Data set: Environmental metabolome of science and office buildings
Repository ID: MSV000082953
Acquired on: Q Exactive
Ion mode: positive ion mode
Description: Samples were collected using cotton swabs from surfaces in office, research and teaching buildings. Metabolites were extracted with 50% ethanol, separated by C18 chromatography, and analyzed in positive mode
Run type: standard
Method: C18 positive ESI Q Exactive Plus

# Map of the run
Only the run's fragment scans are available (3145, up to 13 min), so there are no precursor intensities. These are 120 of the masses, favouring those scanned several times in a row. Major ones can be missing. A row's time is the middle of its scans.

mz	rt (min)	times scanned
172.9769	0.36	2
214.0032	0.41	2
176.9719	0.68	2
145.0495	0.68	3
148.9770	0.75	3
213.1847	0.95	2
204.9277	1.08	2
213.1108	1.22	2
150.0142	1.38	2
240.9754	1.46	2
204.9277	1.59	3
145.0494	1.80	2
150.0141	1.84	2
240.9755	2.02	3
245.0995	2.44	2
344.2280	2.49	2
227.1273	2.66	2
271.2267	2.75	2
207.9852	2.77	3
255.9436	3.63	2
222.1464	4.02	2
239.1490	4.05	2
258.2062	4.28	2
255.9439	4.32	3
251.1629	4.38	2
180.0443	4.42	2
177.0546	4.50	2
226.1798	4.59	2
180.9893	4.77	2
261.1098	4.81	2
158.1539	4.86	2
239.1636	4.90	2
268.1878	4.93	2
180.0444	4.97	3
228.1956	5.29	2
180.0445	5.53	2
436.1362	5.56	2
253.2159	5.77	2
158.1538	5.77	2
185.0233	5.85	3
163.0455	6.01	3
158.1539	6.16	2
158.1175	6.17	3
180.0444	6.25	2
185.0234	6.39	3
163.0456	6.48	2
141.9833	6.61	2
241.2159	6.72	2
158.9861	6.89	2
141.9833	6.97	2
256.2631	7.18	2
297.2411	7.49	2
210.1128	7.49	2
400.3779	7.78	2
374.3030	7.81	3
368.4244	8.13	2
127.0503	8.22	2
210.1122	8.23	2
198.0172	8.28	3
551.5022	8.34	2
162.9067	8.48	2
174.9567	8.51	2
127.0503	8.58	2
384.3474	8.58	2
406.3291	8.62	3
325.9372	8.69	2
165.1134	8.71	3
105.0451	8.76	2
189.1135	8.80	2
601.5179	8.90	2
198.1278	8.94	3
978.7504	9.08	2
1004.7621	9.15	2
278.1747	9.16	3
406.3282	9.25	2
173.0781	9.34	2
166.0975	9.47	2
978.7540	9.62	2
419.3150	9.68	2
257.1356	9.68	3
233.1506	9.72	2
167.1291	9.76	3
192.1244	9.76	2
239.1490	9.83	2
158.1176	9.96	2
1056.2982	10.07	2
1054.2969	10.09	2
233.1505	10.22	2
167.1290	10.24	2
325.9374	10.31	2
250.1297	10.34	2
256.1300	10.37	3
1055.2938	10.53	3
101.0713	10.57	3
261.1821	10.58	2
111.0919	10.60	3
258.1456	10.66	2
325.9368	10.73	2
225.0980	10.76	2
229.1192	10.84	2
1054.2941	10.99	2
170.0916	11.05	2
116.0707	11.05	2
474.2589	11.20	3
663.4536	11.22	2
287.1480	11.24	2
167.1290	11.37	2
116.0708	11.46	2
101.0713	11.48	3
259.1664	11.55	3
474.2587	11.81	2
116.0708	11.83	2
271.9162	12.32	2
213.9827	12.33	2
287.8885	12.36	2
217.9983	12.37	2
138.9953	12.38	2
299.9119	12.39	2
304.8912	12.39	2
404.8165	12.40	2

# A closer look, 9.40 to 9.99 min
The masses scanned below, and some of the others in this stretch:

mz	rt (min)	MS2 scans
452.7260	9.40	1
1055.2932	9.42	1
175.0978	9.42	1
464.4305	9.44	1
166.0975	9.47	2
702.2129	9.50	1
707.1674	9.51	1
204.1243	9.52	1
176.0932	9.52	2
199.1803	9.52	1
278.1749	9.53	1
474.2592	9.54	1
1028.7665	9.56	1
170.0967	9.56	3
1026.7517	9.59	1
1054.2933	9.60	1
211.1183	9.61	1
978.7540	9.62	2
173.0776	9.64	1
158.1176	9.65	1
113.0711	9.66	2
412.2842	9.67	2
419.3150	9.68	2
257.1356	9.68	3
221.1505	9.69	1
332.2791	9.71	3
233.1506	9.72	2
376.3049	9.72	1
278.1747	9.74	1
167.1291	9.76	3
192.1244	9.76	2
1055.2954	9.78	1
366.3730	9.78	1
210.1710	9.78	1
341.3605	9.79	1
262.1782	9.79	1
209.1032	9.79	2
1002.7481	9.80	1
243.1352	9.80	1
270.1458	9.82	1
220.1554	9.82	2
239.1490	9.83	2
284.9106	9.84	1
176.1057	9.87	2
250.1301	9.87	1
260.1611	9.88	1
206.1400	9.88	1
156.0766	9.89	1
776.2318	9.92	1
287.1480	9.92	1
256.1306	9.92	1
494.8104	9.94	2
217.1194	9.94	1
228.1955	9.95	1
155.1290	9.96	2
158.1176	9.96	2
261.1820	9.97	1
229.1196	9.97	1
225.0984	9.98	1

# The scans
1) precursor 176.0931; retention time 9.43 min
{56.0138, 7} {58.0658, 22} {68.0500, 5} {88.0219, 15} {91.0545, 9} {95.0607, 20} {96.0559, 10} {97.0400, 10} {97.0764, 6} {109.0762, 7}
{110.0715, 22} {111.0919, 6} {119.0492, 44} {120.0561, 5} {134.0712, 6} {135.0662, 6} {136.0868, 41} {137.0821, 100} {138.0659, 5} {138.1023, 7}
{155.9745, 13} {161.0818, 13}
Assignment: The ion is C8H10N5+. Estimated probability 0.92.
Fragment ions:
  68.0500: C4H6N+
  95.0607: C5H7N2+ (loss of C3H3N3)
  96.0559: C4H6N3+ (loss of C4H4N2)
  109.0762: C6H9N2+ (loss of C2HN3)
  110.0715: C5H8N3+ (loss of C3H2N2)
  120.0561: C6H6N3+ (loss of C2H4N2)
  134.0712: C7H8N3+ (loss of CH2N2)
  135.0662: C6H7N4+ (loss of C2H3N)
  136.0868: C7H10N3+ (loss of CN2)
  137.0821: C6H9N4+ (loss of C2HN)

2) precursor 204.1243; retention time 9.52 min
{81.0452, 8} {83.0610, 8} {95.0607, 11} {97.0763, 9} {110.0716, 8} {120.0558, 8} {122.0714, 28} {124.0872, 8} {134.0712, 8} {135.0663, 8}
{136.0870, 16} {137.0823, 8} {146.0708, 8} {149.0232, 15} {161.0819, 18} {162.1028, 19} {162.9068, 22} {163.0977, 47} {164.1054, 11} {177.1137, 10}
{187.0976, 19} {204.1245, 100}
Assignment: The ion is C10H14N5+. Estimated probability 0.99.
Fragment ions:
  81.0452: C4H5N2+
  83.0610: C4H7N2+
  95.0607: C5H7N2+
  97.0763: C5H9N2+
  110.0716: C5H8N3+ (loss of C5H6N2)
  120.0558: C6H6N3+ (loss of C4H8N2)
  122.0714: C6H8N3+ (loss of C4H6N2)
  124.0872: C6H10N3+ (loss of C4H4N2)
  134.0712: C7H8N3+ (loss of C3H6N2)
  135.0663: C6H7N4+ (loss of C4H7N)
  136.0870: C7H10N3+ (loss of C3H4N2)
  137.0823: C6H9N4+ (loss of C4H5N)
  146.0708: C8H8N3+ (loss of C2H6N2)
  161.0819: C8H9N4+ (loss of C2H5N)
  162.1028: C9H12N3+ (loss of CH2N2)
  163.0977: C8H11N4+ (loss of C2H3N)
  164.1054: C8H12N4+•
  187.0976: C10H11N4+ (loss of NH3)
  204.1245: C10H14N5+ (precursor)

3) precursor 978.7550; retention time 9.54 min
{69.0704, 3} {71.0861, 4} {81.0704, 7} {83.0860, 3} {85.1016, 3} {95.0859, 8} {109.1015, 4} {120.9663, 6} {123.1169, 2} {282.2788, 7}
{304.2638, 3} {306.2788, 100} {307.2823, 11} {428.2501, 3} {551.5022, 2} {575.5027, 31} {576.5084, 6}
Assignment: C57H105NO9P+; most likely C57H104NO9P as [M+H]+. No structure assigned. Estimated probability 0.95. Class: Glycerophospholipids.
Fragment ions:
  81.0704: C6H9+
  95.0859: C7H11+
  109.1015: C8H13+
  282.2788: C18H36NO+
  306.2788: C20H36NO+
  575.5027: C37H67O4+
Ranked candidates for C57H104NO9P [M+H]+:
  CCCCCC=CCC=CCCCCCCCC(=O)NCCOP(=O)(O)OCC(COC(=O)CCCCCCCCCCCCCCC)OC(=O)CCCCCCCC=CCC=CCCCCC 45%
  CCCCCC=CCC=CCCCCCCCC(=O)NCCOP(=O)(O)OCC(COC(=O)CCCCCCCC=CCC=CCCCCC)OC(=O)CCCCCCCCCCCCCCC 25%
  not listed 30%

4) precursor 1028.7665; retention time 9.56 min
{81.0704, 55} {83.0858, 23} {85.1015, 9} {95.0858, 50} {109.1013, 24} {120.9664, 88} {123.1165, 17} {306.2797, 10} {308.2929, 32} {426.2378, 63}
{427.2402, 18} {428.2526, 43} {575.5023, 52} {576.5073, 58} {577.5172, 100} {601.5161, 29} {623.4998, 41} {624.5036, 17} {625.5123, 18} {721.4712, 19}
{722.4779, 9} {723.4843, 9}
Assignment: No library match. Formula: undetermined. By mass alone: 109.1013 C8H13+, 95.0858 C7H11+, 85.1015 C6H13+, 83.0858 C6H11+, 81.0704 C6H9+.

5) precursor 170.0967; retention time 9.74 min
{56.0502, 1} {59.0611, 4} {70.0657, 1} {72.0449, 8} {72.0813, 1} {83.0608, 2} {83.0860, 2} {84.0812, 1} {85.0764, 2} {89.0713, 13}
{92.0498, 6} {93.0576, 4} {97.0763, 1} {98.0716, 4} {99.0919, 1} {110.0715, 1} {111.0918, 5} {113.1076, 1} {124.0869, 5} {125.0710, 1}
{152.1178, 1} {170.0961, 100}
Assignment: The ion is C12H12N+.

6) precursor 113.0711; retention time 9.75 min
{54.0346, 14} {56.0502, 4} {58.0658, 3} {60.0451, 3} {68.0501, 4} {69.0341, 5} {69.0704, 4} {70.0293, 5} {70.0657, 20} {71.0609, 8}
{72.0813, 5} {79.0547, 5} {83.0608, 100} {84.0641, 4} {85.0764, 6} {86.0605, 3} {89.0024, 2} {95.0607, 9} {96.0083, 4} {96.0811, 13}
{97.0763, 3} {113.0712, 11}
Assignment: C5H9N2O+; most likely C5H8N2O as [M+H]+. No structure assigned. Estimated probability 0.77.
Fragment ions:
  54.0346: C3H4N+ (loss of C2H5NO)
  68.0501: C4H6N+ (loss of CH3NO)
  69.0341: C4H5O+ (loss of CH4N2)
  70.0293: C3H4NO+ (loss of C2H5N)
  70.0657: C4H8N+ (loss of HNCO)
  71.0609: C3H7N2+ (loss of C2H2O)
  83.0608: C4H7N2+ (loss of CH2O)
  85.0764: C4H9N2+ (loss of CO)
  95.0607: C5H7N2+ (loss of H2O)
  113.0712: C5H9N2O+ (precursor)

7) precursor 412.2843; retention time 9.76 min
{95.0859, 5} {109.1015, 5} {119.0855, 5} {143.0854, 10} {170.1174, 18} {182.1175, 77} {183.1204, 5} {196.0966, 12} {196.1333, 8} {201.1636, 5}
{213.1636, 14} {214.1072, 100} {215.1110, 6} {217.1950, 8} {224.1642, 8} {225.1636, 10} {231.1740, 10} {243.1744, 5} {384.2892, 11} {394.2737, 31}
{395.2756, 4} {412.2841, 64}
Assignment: The ion is C26H38NO3+. Estimated probability 0.99. Class: Prenol lipids.
Fragment ions:
  95.0859: C7H11+
  109.1015: C8H13+
  119.0855: C9H11+
  143.0854: C11H11+
  170.1174: C9H16NO2+
  182.1175: C10H16NO2+
  196.0966: C10H14NO3+
  196.1333: C11H18NO2+
  201.1636: C15H21+
  213.1636: C16H21+
  217.1950: C16H25+
  224.1642: C13H22NO2+
  225.1636: C17H21+
  231.1740: C16H23O+
  243.1744: C17H23O+
  384.2892: C25H38NO2+ (loss of CO)
  394.2737: C26H36NO2+ (loss of H2O)
  412.2841: C26H38NO3+ (precursor)

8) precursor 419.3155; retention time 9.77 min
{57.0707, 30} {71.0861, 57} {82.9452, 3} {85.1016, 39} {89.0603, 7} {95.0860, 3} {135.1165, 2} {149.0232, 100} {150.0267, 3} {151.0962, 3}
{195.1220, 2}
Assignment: C26H43O4+; most likely C26H42O4 as [M+H]+. No structure assigned. Estimated probability 0.98.
Fragment ions:
  57.0707: C4H9+
  71.0861: C5H11+
  85.1016: C6H13+
  149.0232: C8H5O3+

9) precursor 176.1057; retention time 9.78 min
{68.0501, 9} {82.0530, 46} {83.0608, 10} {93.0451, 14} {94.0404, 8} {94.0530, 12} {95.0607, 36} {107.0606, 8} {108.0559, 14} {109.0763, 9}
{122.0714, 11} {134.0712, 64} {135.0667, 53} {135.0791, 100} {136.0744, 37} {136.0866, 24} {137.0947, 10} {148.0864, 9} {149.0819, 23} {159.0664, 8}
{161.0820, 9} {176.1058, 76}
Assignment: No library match. Formula: undetermined. By mass alone: 161.0820 C8H9N4+, 135.0667 C6H7N4+, 134.0712 C7H8N3+, 122.0714 C6H8N3+, 109.0763 C6H9N2+, 108.0559 C5H6N3+, 107.0606 C6H7N2+.

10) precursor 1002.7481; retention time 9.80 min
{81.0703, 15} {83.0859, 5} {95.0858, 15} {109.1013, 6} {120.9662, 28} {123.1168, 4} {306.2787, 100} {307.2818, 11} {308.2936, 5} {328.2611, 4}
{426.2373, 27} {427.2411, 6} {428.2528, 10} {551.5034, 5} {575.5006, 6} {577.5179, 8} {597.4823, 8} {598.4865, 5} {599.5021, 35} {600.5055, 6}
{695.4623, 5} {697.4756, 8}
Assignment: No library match. Formula: undetermined. By mass alone: 109.1013 C8H13+, 95.0858 C7H11+, 81.0703 C6H9+.

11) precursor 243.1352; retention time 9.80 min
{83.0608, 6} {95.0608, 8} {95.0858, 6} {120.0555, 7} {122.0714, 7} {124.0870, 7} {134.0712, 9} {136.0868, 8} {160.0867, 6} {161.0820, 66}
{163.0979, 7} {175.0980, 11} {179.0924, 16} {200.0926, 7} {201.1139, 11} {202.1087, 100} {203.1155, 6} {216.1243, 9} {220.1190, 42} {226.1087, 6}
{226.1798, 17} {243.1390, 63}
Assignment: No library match. Formula: undetermined. By mass alone: 163.0979 C8H11N4+, 136.0868 C7H10N3+, 134.0712 C7H8N3+, 124.0870 C6H10N3+, 122.0714 C6H8N3+, 120.0555 C6H6N3+, 95.0858 C7H11+, 95.0608 C5H7N2+, 83.0608 C4H7N2+.

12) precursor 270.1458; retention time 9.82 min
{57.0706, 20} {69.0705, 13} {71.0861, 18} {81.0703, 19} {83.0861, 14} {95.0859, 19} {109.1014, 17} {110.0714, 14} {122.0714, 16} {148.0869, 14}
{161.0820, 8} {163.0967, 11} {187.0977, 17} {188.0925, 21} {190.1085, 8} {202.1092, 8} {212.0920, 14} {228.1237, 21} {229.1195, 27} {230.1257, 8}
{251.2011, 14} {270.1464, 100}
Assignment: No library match. Formula: undetermined. By mass alone: 163.0967 C7H15O4+, 161.0820 C8H9N4+, 148.0869 C8H10N3+, 122.0714 C6H8N3+, 110.0714 C5H8N3+, 109.1014 C8H13+, 95.0859 C7H11+, 83.0861 C6H11+, 81.0703 C6H9+, 71.0861 C5H11+, 69.0705 C5H9+.

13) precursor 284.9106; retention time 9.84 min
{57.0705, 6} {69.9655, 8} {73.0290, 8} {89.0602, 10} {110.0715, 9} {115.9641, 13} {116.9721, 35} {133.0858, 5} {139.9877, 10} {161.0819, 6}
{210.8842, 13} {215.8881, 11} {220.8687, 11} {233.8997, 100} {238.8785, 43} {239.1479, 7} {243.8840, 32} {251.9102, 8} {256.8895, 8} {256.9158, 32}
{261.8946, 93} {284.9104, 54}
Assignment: Reads as inorganic or metal-containing ion. Estimated probability 0.80.

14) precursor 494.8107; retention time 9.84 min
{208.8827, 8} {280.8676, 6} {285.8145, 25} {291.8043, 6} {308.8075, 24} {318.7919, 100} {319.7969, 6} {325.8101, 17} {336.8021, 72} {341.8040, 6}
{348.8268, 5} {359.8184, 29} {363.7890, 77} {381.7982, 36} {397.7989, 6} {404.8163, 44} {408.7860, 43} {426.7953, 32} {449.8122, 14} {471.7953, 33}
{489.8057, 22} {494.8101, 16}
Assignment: Reads as inorganic or metal-containing ion. Estimated probability 0.80.

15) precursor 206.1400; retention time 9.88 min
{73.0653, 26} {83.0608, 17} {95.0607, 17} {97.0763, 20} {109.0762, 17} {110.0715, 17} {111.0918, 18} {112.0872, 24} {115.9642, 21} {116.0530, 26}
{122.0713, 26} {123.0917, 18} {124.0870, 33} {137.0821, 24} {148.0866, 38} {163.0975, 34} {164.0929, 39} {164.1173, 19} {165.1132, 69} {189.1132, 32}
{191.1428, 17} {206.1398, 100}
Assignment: Ion formula probably C10H16N5+. Estimated probability 0.88.
Fragment ions:
  83.0608: C4H7N2+
  95.0607: C5H7N2+
  97.0763: C5H9N2+
  109.0762: C6H9N2+ (loss of C4H7N3)
  110.0715: C5H8N3+ (loss of C5H8N2)
  111.0918: C6H11N2+ (loss of C4H5N3)
  112.0872: C5H10N3+ (loss of C5H6N2)
  122.0713: C6H8N3+ (loss of C4H8N2)
  123.0917: C7H11N2+ (loss of C3H5N3)
  124.0870: C6H10N3+ (loss of C4H6N2)
  137.0821: C6H9N4+ (loss of C4H7N)
  148.0866: C8H10N3+ (loss of C2H6N2)
  163.0975: C8H11N4+ (loss of C2H5N)
  164.0929: C7H10N5+ (loss of C3H6)
  165.1132: C8H13N4+ (loss of C2H3N)
  189.1132: C10H13N4+ (loss of NH3)
  206.1398: C10H16N5+ (precursor)

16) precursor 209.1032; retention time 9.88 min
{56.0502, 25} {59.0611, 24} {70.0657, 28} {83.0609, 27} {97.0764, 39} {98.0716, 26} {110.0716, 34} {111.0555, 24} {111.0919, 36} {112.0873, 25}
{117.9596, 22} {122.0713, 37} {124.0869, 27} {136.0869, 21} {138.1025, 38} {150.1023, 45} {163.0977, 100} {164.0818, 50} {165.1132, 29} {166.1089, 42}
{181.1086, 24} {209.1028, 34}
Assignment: Ion formula probably C9H13N4O2+. Estimated probability 0.78.
Fragment ions:
  56.0502: C3H6N+
  59.0611: C2H7N2+
  70.0657: C4H8N+
  83.0609: C4H7N2+
  97.0764: C5H9N2+
  98.0716: C4H8N3+
  110.0716: C5H8N3+ (loss of C4H5NO2)
  111.0555: C5H7N2O+ (loss of C4H6N2O)
  111.0919: C6H11N2+ (loss of C3H2N2O2)
  112.0873: C5H10N3+ (loss of C4H3NO2)
  122.0713: C6H8N3+ (loss of C3H5NO2)
  124.0869: C6H10N3+ (loss of C3H3NO2)
  136.0869: C7H10N3+ (loss of C2H3NO2)
  138.1025: C7H12N3+ (loss of C2HNO2)
  150.1023: C8H12N3+ (loss of CHNO2)
  163.0977: C8H11N4+ (loss of CH2O2)
  164.0818: C8H10N3O+ (loss of CH3NO)
  165.1132: C8H13N4+ (loss of CO2)
  181.1086: C8H13N4O+ (loss of CO)
  209.1028: C9H13N4O2+ (precursor)

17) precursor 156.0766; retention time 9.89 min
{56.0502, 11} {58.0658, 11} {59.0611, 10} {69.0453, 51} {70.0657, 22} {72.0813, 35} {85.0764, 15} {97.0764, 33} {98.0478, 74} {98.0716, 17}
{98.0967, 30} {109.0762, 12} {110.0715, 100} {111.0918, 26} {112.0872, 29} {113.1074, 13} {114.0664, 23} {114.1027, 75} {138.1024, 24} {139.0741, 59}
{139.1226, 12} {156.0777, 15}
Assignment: [M+H]+ of C6H9N3O2, probably histidine, NC(Cc1c[nH]cn1)C(=O)O. Estimated probability 0.75.
Fragment ions:
  56.0502: C3H6N+
  58.0658: C3H8N+ (loss of C3H2N2O2)
  59.0611: C2H7N2+ (loss of C4H3NO2)
  69.0453: C3H5N2+ (loss of C3H5NO2)
  70.0657: C4H8N+ (loss of C2H2N2O2)
  72.0813: C4H10N+ (loss of C2N2O2)
  85.0764: C4H9N2+ (loss of C2HNO2)
  97.0764: C5H9N2+ (loss of CHNO2)
  98.0716: C4H8N3+ (loss of C2H2O2)
  110.0715: C5H8N3+ histidine immonium
  112.0872: C5H10N3+ (loss of CO2)
  114.0664: C4H8N3O+ (loss of C2H2O)
  139.0741: C6H9N3O+•
  156.0777: C6H10N3O2+ (precursor)
Ranked candidates for C6H9N3O2 [M+H]+:
  histidine, NC(Cc1c[nH]cn1)C(=O)O 75%
  not listed 25%

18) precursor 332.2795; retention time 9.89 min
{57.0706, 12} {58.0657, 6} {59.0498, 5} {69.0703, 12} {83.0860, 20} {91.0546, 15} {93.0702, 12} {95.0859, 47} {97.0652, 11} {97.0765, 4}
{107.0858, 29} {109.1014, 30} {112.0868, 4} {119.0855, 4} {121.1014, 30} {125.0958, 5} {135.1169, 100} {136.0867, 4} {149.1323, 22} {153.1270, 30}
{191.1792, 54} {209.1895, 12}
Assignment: C18H38NO4+; most likely C18H34O4 as [M+NH4]+. No structure assigned. Estimated probability 0.88.
Fragment ions:
  57.0706: C4H9+
  59.0498: C3H7O+
  69.0703: C5H9+
  83.0860: C6H11+
  91.0546: C7H7+
  93.0702: C7H9+
  95.0859: C7H11+
  97.0652: C6H9O+
  107.0858: C8H11+
  109.1014: C8H13+
  121.1014: C9H13+
  125.0958: C8H13O+
  135.1169: C10H15+
  149.1323: C11H17+
  153.1270: C10H17O+
Ranked candidates for C18H34O4 [M+NH4]+:
  CC(C)CC(C)(C#CC(C)(CC(C)C)OCCO)OCCO 18%
  not listed 82%

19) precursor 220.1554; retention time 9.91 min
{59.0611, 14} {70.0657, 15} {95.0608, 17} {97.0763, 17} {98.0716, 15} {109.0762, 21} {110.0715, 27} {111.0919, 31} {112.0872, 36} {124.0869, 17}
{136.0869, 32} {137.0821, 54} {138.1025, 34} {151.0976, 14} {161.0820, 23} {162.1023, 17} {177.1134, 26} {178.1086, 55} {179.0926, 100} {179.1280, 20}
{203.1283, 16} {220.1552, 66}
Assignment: Ion formula probably C11H18N5+. Estimated probability 0.52.
Fragment ions:
  59.0611: C2H7N2+
  70.0657: C4H8N+
  95.0608: C5H7N2+
  97.0763: C5H9N2+
  98.0716: C4H8N3+
  109.0762: C6H9N2+
  110.0715: C5H8N3+
  111.0919: C6H11N2+
  112.0872: C5H10N3+
  124.0869: C6H10N3+ (loss of C5H8N2)
  136.0869: C7H10N3+ (loss of C4H8N2)
  137.0821: C6H9N4+ (loss of C5H9N)
  138.1025: C7H12N3+ (loss of C4H6N2)
  151.0976: C7H11N4+ (loss of C4H7N)
  161.0820: C8H9N4+ (loss of C3H9N)
  162.1023: C9H12N3+ (loss of C2H6N2)
  178.1086: C8H12N5+ (loss of C3H6)
  220.1552: C11H18N5+ (precursor)

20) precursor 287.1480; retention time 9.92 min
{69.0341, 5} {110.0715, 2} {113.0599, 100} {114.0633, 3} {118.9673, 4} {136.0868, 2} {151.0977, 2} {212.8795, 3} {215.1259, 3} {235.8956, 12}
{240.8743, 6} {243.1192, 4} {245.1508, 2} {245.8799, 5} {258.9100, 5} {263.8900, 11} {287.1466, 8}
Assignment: Ion formula probably C14H23O6+. This scan alone may not settle the call. Estimated probability 0.69.
Fragment ions:
  69.0341: C4H5O+
  113.0599: C6H9O2+
  287.1466: C14H23O6+ (precursor)
Ranked candidates for C14H22O6 [M+H]+:
  C=C(C)C(=O)OCCOCCOCCOC(=O)C(=C)C 39%
  not listed 61%

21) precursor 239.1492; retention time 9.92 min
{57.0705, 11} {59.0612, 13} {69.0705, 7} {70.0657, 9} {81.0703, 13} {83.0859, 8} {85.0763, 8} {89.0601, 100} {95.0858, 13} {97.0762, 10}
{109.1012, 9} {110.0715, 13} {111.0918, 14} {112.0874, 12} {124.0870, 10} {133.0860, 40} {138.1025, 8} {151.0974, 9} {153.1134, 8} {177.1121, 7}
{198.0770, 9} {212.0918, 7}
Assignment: [M+H]+ of C10H22O6; a weak lead is pentaethylene glycol, OCCOCCOCCOCCOCCO or something close to it. This scan alone may not settle the call. Estimated probability 0.54.
Fragment ions:
  57.0705: C4H9+
  69.0705: C5H9+
  81.0703: C6H9+
  83.0859: C6H11+
  89.0601: C4H9O2+
  95.0858: C7H11+
  109.1012: C8H13+
  133.0860: C6H13O3+
  151.0974: C6H15O4+ (loss of C4H8O2)
  177.1121: C8H17O4+ (loss of C2H6O2)
Ranked candidates for C10H22O6 [M+H]+:
  pentaethylene glycol, OCCOCCOCCOCCOCCO 35%
  not listed 65%

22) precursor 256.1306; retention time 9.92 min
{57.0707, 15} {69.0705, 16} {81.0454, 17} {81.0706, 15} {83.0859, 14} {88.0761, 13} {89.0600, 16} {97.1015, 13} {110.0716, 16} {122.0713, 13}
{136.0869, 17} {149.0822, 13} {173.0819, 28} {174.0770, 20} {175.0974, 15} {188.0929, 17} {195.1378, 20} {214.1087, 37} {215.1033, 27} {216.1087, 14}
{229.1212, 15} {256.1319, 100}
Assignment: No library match. Formula: undetermined. Mass differences fit HCN to 229.1212. By mass alone: 149.0822 C7H9N4+, 136.0869 C7H10N3+, 122.0713 C6H8N3+, 110.0716 C5H8N3+, 97.1015 C7H13+, 89.0600 C4H9O2+, 88.0761 C4H10NO+, 83.0859 C6H11+, 69.0705 C5H9+.

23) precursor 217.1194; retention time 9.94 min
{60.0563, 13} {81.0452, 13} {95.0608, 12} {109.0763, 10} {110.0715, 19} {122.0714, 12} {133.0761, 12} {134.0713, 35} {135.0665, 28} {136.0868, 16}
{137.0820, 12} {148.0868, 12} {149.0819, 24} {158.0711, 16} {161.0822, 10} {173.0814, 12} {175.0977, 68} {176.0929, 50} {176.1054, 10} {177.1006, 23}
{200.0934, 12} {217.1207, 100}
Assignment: Ion formula probably C10H13N6+. Estimated probability 0.74.
Fragment ions:
  81.0452: C4H5N2+
  95.0608: C5H7N2+
  109.0763: C6H9N2+
  110.0715: C5H8N3+
  122.0714: C6H8N3+ (loss of C4H5N3)
  133.0761: C8H9N2+ (loss of C2H4N4)
  134.0713: C7H8N3+ (loss of C3H5N3)
  135.0665: C6H7N4+ (loss of C4H6N2)
  136.0868: C7H10N3+ (loss of C3H3N3)
  137.0820: C6H9N4+ (loss of C4H4N2)
  148.0868: C8H10N3+ (loss of C2H3N3)
  149.0819: C7H9N4+ (loss of C3H4N2)
  158.0711: C9H8N3+ (loss of CH5N3)
  161.0822: C8H9N4+ (loss of C2H4N2)
  175.0977: C9H11N4+ (loss of CH2N2)
  176.0929: C8H10N5+ (loss of C2H3N)
  176.1054: C9H12N4+•
  200.0934: C10H10N5+ (loss of NH3)
  217.1207: C10H13N6+ (precursor)

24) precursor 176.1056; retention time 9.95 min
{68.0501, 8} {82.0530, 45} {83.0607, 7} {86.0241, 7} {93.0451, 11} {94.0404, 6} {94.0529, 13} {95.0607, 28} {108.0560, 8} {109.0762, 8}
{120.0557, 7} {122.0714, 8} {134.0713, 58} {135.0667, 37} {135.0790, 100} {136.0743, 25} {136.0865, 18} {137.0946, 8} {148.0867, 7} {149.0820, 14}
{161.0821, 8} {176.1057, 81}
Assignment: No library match. Formula: undetermined. By mass alone: 161.0821 C8H9N4+, 149.0820 C7H9N4+, 135.0667 C6H7N4+, 134.0713 C7H8N3+, 122.0714 C6H8N3+, 120.0557 C6H6N3+, 109.0762 C6H9N2+, 108.0560 C5H6N3+, 68.0501 C4H6N+.

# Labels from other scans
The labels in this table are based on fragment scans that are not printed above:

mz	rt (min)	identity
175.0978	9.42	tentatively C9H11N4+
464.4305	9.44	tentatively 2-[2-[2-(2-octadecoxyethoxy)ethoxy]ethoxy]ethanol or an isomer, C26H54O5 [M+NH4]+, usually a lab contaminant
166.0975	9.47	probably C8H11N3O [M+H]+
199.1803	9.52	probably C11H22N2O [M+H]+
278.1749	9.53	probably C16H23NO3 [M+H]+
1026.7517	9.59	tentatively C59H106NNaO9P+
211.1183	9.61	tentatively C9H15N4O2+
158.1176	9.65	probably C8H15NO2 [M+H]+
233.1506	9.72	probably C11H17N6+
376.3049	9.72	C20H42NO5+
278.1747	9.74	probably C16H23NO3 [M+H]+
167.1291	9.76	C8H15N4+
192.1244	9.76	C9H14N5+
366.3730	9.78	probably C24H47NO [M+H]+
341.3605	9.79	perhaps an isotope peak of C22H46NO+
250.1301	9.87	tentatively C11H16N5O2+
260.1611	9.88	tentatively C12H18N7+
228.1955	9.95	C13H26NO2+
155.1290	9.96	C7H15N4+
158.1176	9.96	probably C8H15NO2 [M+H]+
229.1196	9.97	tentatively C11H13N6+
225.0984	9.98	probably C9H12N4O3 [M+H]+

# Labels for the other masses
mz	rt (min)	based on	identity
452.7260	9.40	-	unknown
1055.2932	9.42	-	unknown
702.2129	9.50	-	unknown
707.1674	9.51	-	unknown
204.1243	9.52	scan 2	C10H14N5+
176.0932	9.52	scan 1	C8H10N5+
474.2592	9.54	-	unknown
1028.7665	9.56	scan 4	unknown
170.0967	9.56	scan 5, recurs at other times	probably C12H12N+ (perhaps background, or a peak's tail)
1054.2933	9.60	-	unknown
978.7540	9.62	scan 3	probably C57H104NO9P [M+H]+
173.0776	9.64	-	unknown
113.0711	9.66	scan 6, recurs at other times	probably C5H8N2O [M+H]+ (perhaps background, or a peak's tail)
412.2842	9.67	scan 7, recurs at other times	C26H38NO3+ (perhaps background, or a peak's tail)
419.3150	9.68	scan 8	probably C26H42O4 [M+H]+
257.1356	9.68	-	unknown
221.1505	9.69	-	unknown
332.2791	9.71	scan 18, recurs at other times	probably C18H34O4 [M+NH4]+ (perhaps background, or a peak's tail)
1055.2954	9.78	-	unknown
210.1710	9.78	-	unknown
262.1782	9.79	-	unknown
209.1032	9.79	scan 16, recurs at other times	tentatively C9H13N4O2+ (perhaps background, or a peak's tail)
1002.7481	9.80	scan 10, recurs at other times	unknown (perhaps background, or a peak's tail)
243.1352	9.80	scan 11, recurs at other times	unknown (perhaps background, or a peak's tail)
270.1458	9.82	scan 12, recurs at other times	unknown (perhaps background, or a peak's tail)
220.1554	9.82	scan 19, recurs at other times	tentatively C11H18N5+ (perhaps background, or a peak's tail)
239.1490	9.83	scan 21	tentatively pentaethylene glycol or an isomer, C10H22O6 [M+H]+, usually a lab contaminant
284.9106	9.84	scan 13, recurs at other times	probably an inorganic or metal-containing ion (perhaps background, or a peak's tail)
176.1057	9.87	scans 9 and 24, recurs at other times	unknown (perhaps background, or a peak's tail)
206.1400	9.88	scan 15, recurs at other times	tentatively C10H16N5+ (perhaps background, or a peak's tail)
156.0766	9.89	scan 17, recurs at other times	likely histidine, C6H9N3O2 [M+H]+ (perhaps background, or a peak's tail)
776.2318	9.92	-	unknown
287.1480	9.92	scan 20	tentatively C14H23O6+
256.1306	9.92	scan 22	unknown
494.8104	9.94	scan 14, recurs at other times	probably an inorganic or metal-containing ion (perhaps background, or a peak's tail)
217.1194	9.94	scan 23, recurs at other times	tentatively C10H13N6+ (perhaps background, or a peak's tail)
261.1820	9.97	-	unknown